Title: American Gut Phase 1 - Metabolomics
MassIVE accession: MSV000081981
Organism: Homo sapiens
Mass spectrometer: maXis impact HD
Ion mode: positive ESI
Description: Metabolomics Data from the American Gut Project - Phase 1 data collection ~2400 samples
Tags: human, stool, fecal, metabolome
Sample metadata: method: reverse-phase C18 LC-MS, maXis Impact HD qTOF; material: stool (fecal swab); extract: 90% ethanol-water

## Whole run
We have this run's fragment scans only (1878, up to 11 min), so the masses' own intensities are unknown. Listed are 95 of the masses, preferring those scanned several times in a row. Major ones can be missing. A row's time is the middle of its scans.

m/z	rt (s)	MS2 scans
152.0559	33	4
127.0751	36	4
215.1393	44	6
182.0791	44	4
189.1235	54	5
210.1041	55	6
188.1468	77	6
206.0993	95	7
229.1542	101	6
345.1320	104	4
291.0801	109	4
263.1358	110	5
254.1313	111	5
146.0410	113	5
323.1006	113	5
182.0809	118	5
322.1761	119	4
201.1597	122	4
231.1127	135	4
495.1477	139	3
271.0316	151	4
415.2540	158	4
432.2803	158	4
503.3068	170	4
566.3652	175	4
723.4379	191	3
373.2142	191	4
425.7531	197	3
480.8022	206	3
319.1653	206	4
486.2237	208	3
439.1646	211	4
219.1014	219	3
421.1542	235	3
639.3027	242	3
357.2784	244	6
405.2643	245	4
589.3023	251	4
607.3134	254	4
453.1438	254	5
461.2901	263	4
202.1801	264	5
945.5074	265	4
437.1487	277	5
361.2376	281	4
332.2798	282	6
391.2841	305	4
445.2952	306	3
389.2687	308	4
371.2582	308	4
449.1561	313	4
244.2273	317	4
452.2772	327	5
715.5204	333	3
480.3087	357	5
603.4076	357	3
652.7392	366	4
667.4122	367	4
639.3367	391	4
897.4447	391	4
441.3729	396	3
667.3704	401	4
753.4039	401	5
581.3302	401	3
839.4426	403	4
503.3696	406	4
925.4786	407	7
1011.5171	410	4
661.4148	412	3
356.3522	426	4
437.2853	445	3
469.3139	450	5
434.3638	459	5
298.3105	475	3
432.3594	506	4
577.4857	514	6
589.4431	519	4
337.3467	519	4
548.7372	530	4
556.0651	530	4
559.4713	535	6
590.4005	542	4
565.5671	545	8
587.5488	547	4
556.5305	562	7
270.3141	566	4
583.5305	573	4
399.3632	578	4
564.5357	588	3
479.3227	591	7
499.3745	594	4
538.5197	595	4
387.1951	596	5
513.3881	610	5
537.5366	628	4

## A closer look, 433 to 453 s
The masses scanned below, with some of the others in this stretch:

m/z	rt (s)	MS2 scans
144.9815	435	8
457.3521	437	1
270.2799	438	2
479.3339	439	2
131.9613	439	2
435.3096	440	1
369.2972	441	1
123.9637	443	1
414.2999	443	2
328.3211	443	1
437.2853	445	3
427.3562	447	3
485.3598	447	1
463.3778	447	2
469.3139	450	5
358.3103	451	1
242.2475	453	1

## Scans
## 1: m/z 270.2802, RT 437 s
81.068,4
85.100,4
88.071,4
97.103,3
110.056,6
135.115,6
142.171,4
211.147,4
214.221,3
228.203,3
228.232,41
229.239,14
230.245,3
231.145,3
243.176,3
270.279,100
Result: Ion C17H36NO+, likely [M+H]+ of C17H35NO; structure open. (p = 0.78).
Peak assignments:
  85.100 C6H13+
  135.115 C10H15+
  228.232 C14H30NO+
  270.279 precursor

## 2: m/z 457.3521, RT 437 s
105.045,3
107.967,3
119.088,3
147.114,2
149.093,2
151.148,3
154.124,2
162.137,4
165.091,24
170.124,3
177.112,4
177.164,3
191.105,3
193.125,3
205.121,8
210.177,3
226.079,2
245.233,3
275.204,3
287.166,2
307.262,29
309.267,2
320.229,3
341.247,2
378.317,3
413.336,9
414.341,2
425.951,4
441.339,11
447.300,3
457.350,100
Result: Tentative composition C26H49O6+. (p = 0.57). Class: Fatty Acyls.
Peak assignments:
  151.148 C11H19+
  165.091 C10H13O2+
  205.121 C13H17O2+
  307.262 C20H35O2+
  341.247 C23H33O2+
  457.350 precursor
Chance of each structure for C26H48O6 [M+H]+:
  2-(2,4,6,10-tetrahydroxyhenicosyl)-2,3-dihydropyran-6-one, CCCCCCCCCCCC(O)CCCC(O)CC(O)CC(O)CC1CC=CC(=O)O1 (0.17)
  CCCCCCCCCCCC(O)CCCC(O)CC(O)CC1CC2CC(CC(=O)O2)O1 (0.09)
  8-hexadecanoyloxy-6-hydroxy-7,7-dimethyl-5-oxooctanoic acid, CCCCCCCCCCCCCCCC(=O)OCC(C)(C)C(O)C(=O)CCCC(=O)O (0.04)
  something else (0.70)

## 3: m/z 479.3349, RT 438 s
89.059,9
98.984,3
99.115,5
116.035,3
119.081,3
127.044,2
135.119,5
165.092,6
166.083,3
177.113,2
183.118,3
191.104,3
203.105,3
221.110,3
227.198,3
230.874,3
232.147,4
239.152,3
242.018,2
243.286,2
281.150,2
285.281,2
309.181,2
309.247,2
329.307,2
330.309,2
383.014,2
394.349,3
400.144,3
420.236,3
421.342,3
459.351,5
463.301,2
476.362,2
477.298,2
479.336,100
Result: Tentative composition C28H47O6+. A better scan would help confirm this.

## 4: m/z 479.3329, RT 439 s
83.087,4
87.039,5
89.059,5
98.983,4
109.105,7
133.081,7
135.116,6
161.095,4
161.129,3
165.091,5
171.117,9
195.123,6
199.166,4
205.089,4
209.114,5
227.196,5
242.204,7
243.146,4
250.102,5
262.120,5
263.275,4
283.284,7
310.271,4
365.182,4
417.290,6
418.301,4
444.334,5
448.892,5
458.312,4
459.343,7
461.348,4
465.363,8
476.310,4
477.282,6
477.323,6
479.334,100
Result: Tentative composition C26H48NaO6+. Another ion of the same compound would help confirm this.

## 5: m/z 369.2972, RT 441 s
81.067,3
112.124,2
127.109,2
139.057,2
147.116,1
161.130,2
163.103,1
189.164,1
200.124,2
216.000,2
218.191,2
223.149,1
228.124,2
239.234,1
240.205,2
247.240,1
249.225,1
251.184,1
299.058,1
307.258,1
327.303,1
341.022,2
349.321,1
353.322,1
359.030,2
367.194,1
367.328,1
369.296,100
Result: Tentative composition C20H42NaO4+. Another ion of the same compound would help confirm this.

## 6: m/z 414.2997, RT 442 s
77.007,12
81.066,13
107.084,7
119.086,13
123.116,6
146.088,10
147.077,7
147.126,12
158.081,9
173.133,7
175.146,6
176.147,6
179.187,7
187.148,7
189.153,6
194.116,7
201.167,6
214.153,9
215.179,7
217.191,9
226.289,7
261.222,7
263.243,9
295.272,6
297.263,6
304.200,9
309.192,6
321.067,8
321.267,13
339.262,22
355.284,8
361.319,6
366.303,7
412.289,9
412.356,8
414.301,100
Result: Tentative composition C26H40NO3+.

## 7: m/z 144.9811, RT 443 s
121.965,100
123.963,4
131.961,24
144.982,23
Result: Likely inorganic or metal-containing ion. (p = 0.80)

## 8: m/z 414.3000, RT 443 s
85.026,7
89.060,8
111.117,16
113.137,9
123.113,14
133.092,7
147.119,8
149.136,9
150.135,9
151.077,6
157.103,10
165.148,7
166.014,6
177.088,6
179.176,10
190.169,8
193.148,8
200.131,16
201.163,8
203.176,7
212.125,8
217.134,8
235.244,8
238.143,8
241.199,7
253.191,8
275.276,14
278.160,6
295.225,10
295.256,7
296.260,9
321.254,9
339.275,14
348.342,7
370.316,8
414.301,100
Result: Tentative composition C26H40NO3+.

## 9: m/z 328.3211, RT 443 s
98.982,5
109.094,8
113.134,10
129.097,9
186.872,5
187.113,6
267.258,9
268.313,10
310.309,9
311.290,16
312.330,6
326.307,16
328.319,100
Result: Ion formula C20H42NO2+; adduct and structure open.

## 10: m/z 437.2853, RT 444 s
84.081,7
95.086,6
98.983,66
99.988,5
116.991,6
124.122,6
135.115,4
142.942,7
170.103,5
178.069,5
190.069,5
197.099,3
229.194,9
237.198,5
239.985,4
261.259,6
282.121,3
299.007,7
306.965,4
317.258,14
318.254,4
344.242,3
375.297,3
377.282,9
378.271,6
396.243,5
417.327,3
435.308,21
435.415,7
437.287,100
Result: Fragments with one fitting formula: 170.103 C6H12N5O+, 95.086 C7H11+, 84.081 C5H10N+.

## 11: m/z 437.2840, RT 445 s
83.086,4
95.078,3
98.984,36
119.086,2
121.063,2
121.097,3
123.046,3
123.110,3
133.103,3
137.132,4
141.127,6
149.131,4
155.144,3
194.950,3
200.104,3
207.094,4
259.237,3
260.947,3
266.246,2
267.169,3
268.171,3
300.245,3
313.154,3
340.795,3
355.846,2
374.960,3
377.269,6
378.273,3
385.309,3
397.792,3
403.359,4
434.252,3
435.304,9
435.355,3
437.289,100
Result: Fragments with one fitting formula: 141.127 C9H17O+, 137.132 C10H17+.

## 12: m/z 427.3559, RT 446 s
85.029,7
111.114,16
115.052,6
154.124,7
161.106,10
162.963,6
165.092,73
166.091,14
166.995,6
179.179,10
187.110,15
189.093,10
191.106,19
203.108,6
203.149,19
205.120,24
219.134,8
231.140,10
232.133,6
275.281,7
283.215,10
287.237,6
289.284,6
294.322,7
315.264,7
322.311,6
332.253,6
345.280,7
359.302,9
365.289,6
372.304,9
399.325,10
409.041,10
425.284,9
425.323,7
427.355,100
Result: Tentative composition C29H47O2+.

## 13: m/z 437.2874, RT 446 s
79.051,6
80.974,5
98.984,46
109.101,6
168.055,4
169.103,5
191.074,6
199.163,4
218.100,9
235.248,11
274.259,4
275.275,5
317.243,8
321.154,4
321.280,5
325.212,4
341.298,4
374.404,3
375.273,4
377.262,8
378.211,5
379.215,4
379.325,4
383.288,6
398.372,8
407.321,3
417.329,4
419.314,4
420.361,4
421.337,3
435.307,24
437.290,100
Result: Tentative composition C25H41O6+. A better scan would help confirm this.

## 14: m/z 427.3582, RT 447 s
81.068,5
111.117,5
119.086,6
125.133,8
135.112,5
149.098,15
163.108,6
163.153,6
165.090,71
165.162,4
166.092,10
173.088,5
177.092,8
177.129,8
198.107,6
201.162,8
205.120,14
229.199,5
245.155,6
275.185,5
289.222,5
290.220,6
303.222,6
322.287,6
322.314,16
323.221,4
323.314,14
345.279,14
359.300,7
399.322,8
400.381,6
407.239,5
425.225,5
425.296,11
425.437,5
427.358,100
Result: Candidate ion formulas, none certain: C29H47O2+, score 0.10. Fragments with one fitting formula: 135.112 C5H15N2O2+, 125.133 C9H17+, 119.086 C9H11+.

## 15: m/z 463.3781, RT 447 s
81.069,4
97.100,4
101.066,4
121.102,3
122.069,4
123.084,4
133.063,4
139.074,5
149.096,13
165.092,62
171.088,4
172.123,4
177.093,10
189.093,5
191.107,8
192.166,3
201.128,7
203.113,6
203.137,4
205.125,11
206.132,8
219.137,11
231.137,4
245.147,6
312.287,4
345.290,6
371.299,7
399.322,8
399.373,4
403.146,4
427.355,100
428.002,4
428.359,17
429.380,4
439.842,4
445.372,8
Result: Ion formula C29H51O4+; adduct and structure open. A better scan would help confirm this. (p = 0.91).
Peak assignments:
  81.069 C6H9+
  139.074 C8H11O2+
  149.096 C10H13O+
  219.137 C14H19O2+
  231.137 C15H19O2+
  427.355 C29H47O2+
Chance of each structure for C29H50O4 [M+H]+:
  Alpha-Tocospiro A, CC(=O)C1(O)C(C)=C(C)C(=O)C12CCC(C)(CCCC(C)CCCC(C)CCCC(C)C)O2 (0.12)
  CC1=C(C)C(=O)C(CCC(C)(O)CCCC(C)CCCC(C)CCCC(C)CO)=C(C)C1=O (0.03)
  something else (0.85)

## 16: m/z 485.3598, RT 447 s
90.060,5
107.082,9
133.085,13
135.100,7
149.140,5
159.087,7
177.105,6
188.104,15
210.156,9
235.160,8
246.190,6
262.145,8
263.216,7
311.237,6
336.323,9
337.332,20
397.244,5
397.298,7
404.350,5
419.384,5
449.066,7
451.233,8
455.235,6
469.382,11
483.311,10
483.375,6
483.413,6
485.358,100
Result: Tentative composition C31H49O4+. A better scan would help confirm this.

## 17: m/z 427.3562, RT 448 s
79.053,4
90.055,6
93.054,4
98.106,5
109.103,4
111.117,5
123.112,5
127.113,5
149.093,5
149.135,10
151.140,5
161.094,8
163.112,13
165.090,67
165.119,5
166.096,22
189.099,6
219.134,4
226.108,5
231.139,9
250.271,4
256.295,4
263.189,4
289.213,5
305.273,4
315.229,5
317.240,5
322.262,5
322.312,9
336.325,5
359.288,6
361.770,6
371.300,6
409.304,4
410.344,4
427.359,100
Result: Fragments with one fitting formula: 163.112 C11H15O+, 93.054 C3H9O3+, 90.055 C3H8NO2+.

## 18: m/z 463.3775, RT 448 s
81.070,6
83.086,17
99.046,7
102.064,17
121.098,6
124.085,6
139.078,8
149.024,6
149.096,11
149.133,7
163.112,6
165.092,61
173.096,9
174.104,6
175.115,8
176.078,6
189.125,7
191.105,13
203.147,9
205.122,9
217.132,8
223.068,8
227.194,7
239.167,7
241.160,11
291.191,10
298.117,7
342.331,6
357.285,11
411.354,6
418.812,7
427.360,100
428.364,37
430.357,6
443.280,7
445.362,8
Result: Tentative composition C29H51O4+.

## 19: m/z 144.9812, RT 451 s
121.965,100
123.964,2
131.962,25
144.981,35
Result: Likely inorganic or metal-containing ion. (p = 0.80)

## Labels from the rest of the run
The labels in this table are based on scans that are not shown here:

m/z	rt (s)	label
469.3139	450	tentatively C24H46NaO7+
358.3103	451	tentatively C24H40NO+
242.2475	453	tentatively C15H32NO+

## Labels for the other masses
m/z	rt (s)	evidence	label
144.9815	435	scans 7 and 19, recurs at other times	probably an inorganic or metal-containing ion (perhaps background, or a peak's tail)
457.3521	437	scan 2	tentatively C26H49O6+
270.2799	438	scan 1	probably C17H35NO [M+H]+
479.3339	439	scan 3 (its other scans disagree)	tentatively C28H47O6+
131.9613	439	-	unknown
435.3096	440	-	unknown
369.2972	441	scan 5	tentatively C20H42NaO4+
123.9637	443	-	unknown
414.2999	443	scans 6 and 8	tentatively C26H40NO3+
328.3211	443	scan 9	probably C20H42NO2+
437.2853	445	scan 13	tentatively C25H41O6+
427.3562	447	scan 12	tentatively C29H47O2+
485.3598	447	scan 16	tentatively C31H49O4+
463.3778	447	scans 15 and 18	probably C29H51O4+